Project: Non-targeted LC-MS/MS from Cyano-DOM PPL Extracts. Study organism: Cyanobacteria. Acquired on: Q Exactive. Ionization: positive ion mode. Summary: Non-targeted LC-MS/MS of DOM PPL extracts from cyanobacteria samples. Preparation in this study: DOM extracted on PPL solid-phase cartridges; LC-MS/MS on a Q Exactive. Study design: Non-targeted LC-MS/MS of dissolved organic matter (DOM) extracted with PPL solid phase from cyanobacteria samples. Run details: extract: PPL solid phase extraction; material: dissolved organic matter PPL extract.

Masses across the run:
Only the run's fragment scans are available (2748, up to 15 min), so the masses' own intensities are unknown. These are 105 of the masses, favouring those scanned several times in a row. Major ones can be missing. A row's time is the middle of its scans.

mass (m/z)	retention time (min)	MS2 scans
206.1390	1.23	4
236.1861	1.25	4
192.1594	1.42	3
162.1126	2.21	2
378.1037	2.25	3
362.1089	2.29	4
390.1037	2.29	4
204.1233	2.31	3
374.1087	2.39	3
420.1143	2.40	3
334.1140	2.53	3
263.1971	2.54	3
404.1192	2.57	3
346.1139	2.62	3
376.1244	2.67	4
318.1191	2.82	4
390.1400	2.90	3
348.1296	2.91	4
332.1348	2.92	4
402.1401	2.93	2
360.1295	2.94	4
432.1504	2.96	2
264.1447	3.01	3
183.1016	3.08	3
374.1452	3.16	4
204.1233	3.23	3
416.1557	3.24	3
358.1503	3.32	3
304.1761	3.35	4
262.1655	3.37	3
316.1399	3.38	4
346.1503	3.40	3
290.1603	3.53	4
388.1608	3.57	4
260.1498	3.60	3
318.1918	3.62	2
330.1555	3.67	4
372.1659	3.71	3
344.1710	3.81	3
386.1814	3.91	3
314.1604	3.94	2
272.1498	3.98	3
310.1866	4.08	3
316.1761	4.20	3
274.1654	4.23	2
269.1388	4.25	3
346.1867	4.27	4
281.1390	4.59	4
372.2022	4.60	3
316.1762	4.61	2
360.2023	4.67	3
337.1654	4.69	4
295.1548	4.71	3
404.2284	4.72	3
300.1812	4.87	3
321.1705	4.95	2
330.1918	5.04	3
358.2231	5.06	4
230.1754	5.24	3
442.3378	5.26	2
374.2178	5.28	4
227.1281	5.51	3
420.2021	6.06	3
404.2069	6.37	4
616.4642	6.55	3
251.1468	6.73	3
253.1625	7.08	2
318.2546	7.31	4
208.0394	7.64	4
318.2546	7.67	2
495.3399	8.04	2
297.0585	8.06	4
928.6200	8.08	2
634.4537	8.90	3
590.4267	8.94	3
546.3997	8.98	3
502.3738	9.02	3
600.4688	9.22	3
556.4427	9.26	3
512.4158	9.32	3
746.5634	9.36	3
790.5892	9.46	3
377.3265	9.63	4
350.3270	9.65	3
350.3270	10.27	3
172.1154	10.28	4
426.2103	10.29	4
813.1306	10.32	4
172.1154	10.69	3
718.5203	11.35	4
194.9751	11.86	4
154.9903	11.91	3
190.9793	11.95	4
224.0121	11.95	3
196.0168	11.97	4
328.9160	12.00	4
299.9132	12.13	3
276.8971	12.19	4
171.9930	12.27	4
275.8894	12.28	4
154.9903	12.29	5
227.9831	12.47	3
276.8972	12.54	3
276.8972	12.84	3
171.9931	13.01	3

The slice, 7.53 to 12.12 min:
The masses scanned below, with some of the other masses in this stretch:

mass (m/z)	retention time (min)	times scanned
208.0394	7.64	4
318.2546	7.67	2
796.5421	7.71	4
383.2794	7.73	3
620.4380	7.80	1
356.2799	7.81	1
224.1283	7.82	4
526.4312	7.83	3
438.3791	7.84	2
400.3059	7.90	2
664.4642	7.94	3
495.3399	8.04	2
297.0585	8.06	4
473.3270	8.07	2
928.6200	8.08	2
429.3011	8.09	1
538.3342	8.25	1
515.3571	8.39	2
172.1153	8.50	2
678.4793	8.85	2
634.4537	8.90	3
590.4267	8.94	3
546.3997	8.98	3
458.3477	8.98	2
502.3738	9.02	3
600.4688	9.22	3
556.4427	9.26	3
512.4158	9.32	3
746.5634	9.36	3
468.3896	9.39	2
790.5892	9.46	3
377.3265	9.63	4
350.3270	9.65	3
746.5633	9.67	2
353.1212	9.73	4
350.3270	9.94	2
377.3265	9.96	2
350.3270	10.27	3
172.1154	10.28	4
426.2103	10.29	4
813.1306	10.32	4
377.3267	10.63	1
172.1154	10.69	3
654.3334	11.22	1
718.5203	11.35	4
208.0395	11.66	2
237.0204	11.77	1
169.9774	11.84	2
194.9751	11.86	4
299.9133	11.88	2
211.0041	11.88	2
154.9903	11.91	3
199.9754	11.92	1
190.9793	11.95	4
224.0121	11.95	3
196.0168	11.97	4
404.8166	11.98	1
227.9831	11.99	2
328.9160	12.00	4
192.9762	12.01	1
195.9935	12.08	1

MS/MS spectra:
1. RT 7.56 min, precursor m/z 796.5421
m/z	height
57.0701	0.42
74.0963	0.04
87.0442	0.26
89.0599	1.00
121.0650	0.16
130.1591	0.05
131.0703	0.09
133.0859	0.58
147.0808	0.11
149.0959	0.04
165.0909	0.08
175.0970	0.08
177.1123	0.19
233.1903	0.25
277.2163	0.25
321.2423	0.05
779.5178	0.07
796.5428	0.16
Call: Ion C40H78NO14+, likely [M+NH4]+ of C40H74O14; structure open.
Assigned peaks:
- m/z 57.0701 C4H9+
- m/z 87.0442 C4H7O2+
- m/z 89.0599 C4H9O2+
- m/z 121.0650 C8H9O+
- m/z 131.0703 C6H11O3+
- m/z 133.0859 C6H13O3+
- m/z 147.0808 C10H11O+
- m/z 149.0959 C10H13O+
- m/z 165.0909 C10H13O2+
- m/z 175.0970 C8H15O4+
- m/z 177.1123 C8H17O4+
- m/z 233.1903 C16H25O+
- m/z 277.2163 C18H29O2+
- m/z 321.2423 C20H33O3+
- m/z 779.5178 C40H75O14+ loss of NH3
- m/z 796.5428 C40H78NO14+ (precursor)
Structure candidates for C40H74O14 [M+NH4]+, most likely first:
- 48% Triton X-100.13, CC(C)(C)CC(C)(C)c1ccc(OCCOCCOCCOCCOCCOCCOCCOCCOCCOCCOCCOCCOCCO)cc1
- 15% CCCCCCCCc1ccc(OCCOCCOCCOCCOCCOCCOCCOCCOCCOCCOCCOCCOCCO)cc1
- 37% something else

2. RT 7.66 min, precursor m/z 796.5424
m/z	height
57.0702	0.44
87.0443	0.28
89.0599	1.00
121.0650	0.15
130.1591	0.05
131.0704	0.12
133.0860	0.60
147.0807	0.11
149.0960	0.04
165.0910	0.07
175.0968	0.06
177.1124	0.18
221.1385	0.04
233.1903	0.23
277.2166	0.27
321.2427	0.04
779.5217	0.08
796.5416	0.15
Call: Ion C40H78NO14+, likely [M+NH4]+ of C40H74O14; structure open.
Assigned peaks:
- m/z 57.0702 C4H9+
- m/z 87.0443 C4H7O2+
- m/z 89.0599 C4H9O2+
- m/z 121.0650 C8H9O+
- m/z 131.0704 C6H11O3+
- m/z 133.0860 C6H13O3+
- m/z 147.0807 C10H11O+
- m/z 149.0960 C10H13O+
- m/z 165.0910 C10H13O2+
- m/z 175.0968 C8H15O4+
- m/z 177.1124 C8H17O4+
- m/z 233.1903 C16H25O+
- m/z 277.2166 C18H29O2+
- m/z 321.2427 C20H33O3+
- m/z 796.5416 C40H78NO14+ (precursor)
Structure candidates for C40H74O14 [M+NH4]+, most likely first:
- 48% Triton X-100.13, CC(C)(C)CC(C)(C)c1ccc(OCCOCCOCCOCCOCCOCCOCCOCCOCCOCCOCCOCCOCCO)cc1
- 15% CCCCCCCCc1ccc(OCCOCCOCCOCCOCCOCCOCCOCCOCCOCCOCCOCCOCCO)cc1
- 37% something else

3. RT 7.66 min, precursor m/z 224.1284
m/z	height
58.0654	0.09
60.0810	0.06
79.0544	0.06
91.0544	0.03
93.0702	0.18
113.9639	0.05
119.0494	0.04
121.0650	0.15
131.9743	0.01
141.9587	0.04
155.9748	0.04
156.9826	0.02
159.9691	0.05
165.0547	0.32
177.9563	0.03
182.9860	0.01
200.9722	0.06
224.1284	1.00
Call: Composition C12H18NO3+; not identified further.
Assigned peaks:
- m/z 58.0654 C3H8N+
- m/z 60.0810 C3H10N+
- m/z 79.0544 C6H7+
- m/z 91.0544 C7H7+
- m/z 93.0702 C7H9+
- m/z 119.0494 C8H7O+
- m/z 121.0650 C8H9O+
- m/z 165.0547 C9H9O3+ loss of C3H9N
- m/z 224.1284 C12H18NO3+ (precursor)

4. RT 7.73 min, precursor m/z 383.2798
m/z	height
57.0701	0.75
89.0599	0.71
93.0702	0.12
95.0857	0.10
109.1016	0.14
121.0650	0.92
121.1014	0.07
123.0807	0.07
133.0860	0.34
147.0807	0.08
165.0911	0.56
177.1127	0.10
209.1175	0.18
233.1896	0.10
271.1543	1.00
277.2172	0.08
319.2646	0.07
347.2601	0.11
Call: Composition C22H39O5+; not identified further.
Assigned peaks:
- m/z 57.0701 C4H9+
- m/z 93.0702 C7H9+
- m/z 95.0857 C7H11+
- m/z 109.1016 C8H13+
- m/z 121.0650 C8H9O+
- m/z 121.1014 C9H13+
- m/z 123.0807 C8H11O+
- m/z 147.0807 C10H11O+
- m/z 165.0911 C10H13O2+
- m/z 209.1175 C12H17O3+
- m/z 233.1896 C16H25O+
- m/z 271.1543 C14H23O5+
- m/z 277.2172 C18H29O2+
- m/z 319.2646 C21H35O2+ loss of CH2O2 + H2O
- m/z 347.2601 C22H35O3+ loss of 2 H2O

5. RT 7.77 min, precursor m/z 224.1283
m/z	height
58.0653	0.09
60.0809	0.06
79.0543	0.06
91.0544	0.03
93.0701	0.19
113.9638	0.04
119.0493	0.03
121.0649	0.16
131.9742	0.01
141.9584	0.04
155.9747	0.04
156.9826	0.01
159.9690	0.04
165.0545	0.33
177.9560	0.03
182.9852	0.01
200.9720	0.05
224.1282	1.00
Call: Composition C12H18NO3+; not identified further.
Assigned peaks:
- m/z 58.0653 C3H8N+
- m/z 60.0809 C3H10N+
- m/z 79.0543 C6H7+
- m/z 91.0544 C7H7+
- m/z 93.0701 C7H9+
- m/z 119.0493 C8H7O+
- m/z 121.0649 C8H9O+
- m/z 165.0545 C9H9O3+ loss of C3H9N
- m/z 224.1282 C12H18NO3+ (precursor)

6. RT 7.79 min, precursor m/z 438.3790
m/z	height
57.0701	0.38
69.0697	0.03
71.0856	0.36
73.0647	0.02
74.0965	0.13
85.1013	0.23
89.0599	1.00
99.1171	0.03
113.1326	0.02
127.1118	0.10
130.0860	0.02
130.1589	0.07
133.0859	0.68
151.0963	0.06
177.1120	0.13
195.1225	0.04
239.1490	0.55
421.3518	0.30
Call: Ion C23H52NO6+, likely [M+NH4]+ of C23H48O6; structure open.
Assigned peaks:
- m/z 57.0701 C4H9+
- m/z 71.0856 C5H11+
- m/z 85.1013 C6H13+
- m/z 127.1118 C8H15O+
- m/z 151.0963 C6H15O4+
- m/z 239.1490 C10H23O6+
- m/z 421.3518 C23H49O6+ loss of NH3

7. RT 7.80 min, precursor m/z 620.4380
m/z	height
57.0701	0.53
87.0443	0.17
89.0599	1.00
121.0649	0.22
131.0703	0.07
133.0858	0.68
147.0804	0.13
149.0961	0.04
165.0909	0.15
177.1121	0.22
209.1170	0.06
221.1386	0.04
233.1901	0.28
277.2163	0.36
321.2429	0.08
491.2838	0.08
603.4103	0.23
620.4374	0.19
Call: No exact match. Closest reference: Nonoxynol-9, CCCCCCCCCc1ccc(OCCOCCOCCOCCOCCOCCOCCOCCOCCO)cc1 ([M+NH4]+ 634.4525), shifted by -14.0157 (-CH2). Ion C32H62NO10+, neutral C32H58O10. Reads as one CH2 fewer (demethylated form or lower homolog). The scaffold is a hypothesis.
Assigned peaks:
- m/z 57.0701 C4H9+
- m/z 87.0443 C4H7O2+
- m/z 89.0599 C4H9O2+
- m/z 121.0649 C8H9O+
- m/z 131.0703 C6H11O3+
- m/z 133.0858 C6H13O3+
- m/z 147.0804 C10H11O+
- m/z 149.0961 C10H13O+
- m/z 165.0909 C10H13O2+
- m/z 177.1121 C8H17O4+
- m/z 209.1170 C12H17O3+
- m/z 221.1386 C10H21O5+
- m/z 233.1901 C16H25O+
- m/z 277.2163 C18H29O2+
- m/z 321.2429 C20H33O3+
- m/z 491.2838 C24H43O10+
- m/z 603.4103 C32H59O10+ loss of NH3
- m/z 620.4374 C32H62NO10+ (precursor)

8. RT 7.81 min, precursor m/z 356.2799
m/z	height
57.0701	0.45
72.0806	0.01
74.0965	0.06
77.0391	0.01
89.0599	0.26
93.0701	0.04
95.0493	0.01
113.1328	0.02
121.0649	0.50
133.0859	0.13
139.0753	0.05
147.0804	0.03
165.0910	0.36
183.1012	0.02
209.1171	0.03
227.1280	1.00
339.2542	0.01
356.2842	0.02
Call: Composition C20H38NO4+; not identified further.
Assigned peaks:
- m/z 57.0701 C4H9+
- m/z 121.0649 C8H9O+
- m/z 139.0753 C8H11O2+
- m/z 165.0910 C10H13O2+
- m/z 227.1280 C12H19O4+

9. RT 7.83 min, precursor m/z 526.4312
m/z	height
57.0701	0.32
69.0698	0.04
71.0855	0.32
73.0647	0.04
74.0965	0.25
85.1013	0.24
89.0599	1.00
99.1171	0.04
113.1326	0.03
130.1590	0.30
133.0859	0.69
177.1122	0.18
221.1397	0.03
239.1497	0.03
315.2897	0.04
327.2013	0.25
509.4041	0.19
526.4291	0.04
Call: Composition C27H60NO8+; not identified further.
Assigned peaks:
- m/z 57.0701 C4H9+
- m/z 71.0855 C5H11+
- m/z 85.1013 C6H13+
- m/z 99.1171 C7H15+
- m/z 327.2013 C14H31O8+
- m/z 509.4041 C27H57O8+ loss of NH3
- m/z 526.4291 C27H60NO8+ (precursor)

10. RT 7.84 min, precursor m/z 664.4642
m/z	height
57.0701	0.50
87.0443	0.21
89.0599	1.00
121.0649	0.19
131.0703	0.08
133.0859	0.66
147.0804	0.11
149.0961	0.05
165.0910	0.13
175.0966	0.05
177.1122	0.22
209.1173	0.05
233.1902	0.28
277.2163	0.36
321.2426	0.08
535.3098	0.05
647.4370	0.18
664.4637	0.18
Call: Level 3: related to the [M+NH4]+ ion of Nonoxynol-9, CCCCCCCCCc1ccc(OCCOCCOCCOCCOCCOCCOCCOCCOCCO)cc1, with +CH2O (+30.0106 Da). Ion C34H66NO11+, neutral C34H62O11. The link is tentative.
Assigned peaks:
- m/z 57.0701 C4H9+
- m/z 87.0443 C4H7O2+
- m/z 89.0599 C4H9O2+
- m/z 121.0649 C8H9O+
- m/z 131.0703 C6H11O3+
- m/z 133.0859 C6H13O3+
- m/z 147.0804 C10H11O+
- m/z 149.0961 C10H13O+
- m/z 165.0910 C10H13O2+
- m/z 175.0966 C8H15O4+
- m/z 177.1122 C8H17O4+
- m/z 209.1173 C12H17O3+
- m/z 277.2163 C18H29O2+
- m/z 321.2426 C20H33O3+
- m/z 647.4370 C34H63O11+ loss of NH3
- m/z 664.4637 C34H66NO11+ (precursor)

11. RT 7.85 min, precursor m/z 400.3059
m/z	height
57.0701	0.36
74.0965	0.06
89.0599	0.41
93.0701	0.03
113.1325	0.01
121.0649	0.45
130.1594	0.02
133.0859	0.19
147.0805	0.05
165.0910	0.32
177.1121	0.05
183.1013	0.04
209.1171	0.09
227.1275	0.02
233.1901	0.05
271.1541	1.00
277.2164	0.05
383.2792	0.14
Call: Composition C22H42NO5+; not identified further.
Assigned peaks:
- m/z 57.0701 C4H9+
- m/z 121.0649 C8H9O+
- m/z 147.0805 C10H11O+
- m/z 165.0910 C10H13O2+
- m/z 209.1171 C12H17O3+
- m/z 271.1541 C14H23O5+
- m/z 383.2792 C22H39O5+ loss of NH3

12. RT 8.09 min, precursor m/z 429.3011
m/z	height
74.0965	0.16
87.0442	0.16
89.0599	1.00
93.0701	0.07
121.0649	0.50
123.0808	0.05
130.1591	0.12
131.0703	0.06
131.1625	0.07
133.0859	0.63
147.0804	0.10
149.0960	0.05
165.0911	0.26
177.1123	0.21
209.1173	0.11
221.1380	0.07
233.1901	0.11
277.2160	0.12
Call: Small ions: 130.1591 C8H20N+, 93.0701 C7H9+, 89.0599 C4H9O2+, 87.0442 C4H7O2+, 74.0965 C4H12N+. Commonly read as 89.0599 (polyethylene glycol unit), though other structures fit.

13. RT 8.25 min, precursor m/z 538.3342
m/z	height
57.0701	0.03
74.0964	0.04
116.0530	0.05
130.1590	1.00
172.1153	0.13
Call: Ranked ion formulas (unconfirmed): C26H53NO6PS+, score 0.18. Small ions: 130.1590 C8H20N+.

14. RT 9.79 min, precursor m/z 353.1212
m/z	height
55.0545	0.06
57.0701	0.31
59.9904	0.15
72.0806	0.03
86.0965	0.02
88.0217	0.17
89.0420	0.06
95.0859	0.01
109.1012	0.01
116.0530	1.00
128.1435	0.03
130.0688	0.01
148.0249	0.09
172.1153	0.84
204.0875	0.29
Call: Small ions: 57.0701 C4H9+, 55.0545 C4H7+.

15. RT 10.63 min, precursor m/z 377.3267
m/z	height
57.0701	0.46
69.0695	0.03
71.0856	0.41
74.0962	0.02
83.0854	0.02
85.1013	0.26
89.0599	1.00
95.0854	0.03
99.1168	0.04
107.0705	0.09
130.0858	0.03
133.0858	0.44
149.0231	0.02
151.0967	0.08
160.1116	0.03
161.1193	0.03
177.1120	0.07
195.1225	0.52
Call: [M+H]+ of C21H44O5; a weak lead is 2-[2-[2-(2-tridecoxyethoxy)ethoxy]ethoxy]ethanol, CCCCCCCCCCCCCOCCOCCOCCOCCO or something close to it. Class: Organooxygen compounds.
Assigned peaks:
- m/z 57.0701 C4H9+
- m/z 71.0856 C5H11+
- m/z 85.1013 C6H13+
- m/z 107.0705 C4H11O3+
- m/z 151.0967 C6H15O4+
- m/z 195.1225 C8H19O5+

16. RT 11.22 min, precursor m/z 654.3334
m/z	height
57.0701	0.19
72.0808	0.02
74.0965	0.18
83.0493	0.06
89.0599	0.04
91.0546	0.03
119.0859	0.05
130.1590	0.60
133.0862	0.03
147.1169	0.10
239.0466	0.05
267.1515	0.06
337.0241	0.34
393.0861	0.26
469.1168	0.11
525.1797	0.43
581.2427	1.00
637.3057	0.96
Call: Best ion formula, uncertain: C33H54NO8P2+.
Assigned peaks:
- m/z 57.0701 C4H9+
- m/z 83.0493 C5H7O+
- m/z 119.0859 C9H11+
- m/z 147.1169 C11H15+
- m/z 239.0466 C11H12O4P+
- m/z 337.0241 C11H15O8P2+
- m/z 393.0861 C15H23O8P2+
- m/z 469.1168 C21H27O8P2+
- m/z 525.1797 C25H35O8P2+
- m/z 581.2427 C29H43O8P2+ loss of C4H11N
- m/z 637.3057 C33H51O8P2+ loss of NH3

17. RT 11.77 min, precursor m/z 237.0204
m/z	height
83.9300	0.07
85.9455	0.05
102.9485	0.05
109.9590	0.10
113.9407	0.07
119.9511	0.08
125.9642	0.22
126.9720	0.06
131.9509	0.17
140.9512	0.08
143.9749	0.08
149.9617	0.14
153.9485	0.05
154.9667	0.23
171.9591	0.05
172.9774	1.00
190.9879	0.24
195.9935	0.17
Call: Likely inorganic or metal-containing ion.

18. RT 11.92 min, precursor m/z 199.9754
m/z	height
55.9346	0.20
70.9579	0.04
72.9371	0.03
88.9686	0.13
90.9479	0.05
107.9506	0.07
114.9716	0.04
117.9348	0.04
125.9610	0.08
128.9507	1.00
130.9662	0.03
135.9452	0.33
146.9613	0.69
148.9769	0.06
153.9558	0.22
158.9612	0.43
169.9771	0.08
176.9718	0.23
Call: Likely inorganic or metal-containing ion.

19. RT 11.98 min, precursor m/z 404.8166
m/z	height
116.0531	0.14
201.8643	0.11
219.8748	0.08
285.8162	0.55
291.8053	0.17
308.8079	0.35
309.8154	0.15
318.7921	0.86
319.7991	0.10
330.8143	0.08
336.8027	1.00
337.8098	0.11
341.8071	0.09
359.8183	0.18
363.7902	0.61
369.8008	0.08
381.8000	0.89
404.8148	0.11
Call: Likely inorganic or metal-containing ion.

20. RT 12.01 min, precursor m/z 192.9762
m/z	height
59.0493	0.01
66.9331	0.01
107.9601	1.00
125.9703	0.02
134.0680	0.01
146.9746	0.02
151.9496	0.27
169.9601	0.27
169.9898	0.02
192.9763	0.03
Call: Likely inorganic or metal-containing ion.

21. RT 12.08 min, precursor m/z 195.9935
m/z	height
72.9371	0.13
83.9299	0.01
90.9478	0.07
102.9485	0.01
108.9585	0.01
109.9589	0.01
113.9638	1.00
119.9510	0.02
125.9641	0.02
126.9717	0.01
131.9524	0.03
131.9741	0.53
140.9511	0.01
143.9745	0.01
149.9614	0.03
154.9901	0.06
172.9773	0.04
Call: Likely inorganic or metal-containing ion.

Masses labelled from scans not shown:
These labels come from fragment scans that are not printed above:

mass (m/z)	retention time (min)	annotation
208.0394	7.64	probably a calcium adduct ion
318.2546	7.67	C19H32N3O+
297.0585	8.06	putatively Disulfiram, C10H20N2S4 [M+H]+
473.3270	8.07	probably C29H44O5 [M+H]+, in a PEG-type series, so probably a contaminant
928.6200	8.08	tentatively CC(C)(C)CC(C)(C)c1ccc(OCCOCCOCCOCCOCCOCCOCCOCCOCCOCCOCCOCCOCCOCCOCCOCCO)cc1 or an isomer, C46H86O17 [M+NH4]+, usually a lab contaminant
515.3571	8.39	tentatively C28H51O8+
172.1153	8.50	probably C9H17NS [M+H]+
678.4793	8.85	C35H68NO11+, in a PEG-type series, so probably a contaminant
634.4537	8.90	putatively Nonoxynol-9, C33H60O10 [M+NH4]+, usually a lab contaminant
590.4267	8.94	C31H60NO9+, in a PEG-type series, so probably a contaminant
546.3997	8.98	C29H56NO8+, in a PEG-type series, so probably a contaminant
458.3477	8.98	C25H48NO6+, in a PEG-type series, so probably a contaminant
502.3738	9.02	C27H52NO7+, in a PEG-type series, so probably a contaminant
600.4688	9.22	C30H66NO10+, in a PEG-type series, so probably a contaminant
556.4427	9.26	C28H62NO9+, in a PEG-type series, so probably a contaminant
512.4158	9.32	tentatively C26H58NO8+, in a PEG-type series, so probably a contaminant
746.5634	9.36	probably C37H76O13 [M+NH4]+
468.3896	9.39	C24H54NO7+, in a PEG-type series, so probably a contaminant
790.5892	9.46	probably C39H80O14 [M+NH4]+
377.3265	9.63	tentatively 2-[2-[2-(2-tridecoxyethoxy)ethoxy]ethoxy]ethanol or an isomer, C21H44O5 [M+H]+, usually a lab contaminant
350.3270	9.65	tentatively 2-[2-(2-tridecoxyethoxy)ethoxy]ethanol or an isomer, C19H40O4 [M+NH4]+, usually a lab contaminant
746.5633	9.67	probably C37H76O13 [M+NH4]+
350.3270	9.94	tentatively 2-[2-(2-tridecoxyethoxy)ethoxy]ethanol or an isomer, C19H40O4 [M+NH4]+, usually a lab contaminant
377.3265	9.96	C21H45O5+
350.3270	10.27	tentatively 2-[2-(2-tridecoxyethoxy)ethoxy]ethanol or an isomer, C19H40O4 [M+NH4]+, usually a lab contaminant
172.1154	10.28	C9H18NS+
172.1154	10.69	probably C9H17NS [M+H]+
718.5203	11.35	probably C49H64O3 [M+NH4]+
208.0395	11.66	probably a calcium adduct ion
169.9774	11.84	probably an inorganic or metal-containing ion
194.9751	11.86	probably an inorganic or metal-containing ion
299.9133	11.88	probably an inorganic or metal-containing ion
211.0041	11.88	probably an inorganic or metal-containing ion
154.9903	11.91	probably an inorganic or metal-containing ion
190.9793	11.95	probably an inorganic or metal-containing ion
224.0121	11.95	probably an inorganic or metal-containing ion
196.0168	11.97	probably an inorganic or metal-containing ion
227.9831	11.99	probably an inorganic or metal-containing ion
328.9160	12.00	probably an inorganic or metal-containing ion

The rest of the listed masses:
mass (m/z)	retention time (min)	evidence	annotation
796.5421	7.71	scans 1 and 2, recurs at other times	probably C40H74O14 [M+NH4]+ (perhaps background, or a peak's tail)
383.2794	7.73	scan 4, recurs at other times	C22H39O5+ (perhaps background, or a peak's tail)
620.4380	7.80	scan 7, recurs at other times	probably C32H58O10 [M+NH4]+ (perhaps background, or a peak's tail)
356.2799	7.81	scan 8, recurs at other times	C20H38NO4+ (perhaps background, or a peak's tail)
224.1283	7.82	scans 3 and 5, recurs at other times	C12H18NO3+ (perhaps background, or a peak's tail)
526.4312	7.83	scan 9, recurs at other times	C27H60NO8+ (perhaps background, or a peak's tail)
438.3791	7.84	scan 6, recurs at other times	probably C23H48O6 [M+NH4]+ (perhaps background, or a peak's tail)
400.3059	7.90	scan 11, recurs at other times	C22H42NO5+ (perhaps background, or a peak's tail)
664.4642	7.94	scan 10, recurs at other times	probably C34H62O11 [M+NH4]+ (perhaps background, or a peak's tail)
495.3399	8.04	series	probably an ethoxylated polymer, one of a series with steps of C2H4O
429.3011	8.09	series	probably an ethoxylated polymer, one of a series with steps of C2H4O
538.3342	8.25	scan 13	unknown
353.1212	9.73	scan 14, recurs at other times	unknown (perhaps background, or a peak's tail)
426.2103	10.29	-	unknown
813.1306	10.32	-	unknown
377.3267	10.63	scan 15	tentatively 2-[2-[2-(2-tridecoxyethoxy)ethoxy]ethoxy]ethanol or an isomer, C21H44O5 [M+H]+, usually a lab contaminant
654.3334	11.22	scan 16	tentatively C33H54NO8P2+
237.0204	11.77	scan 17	probably an inorganic or metal-containing ion
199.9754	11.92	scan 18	probably an inorganic or metal-containing ion
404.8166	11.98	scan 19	probably an inorganic or metal-containing ion
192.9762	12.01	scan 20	probably an inorganic or metal-containing ion
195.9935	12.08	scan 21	probably an inorganic or metal-containing ion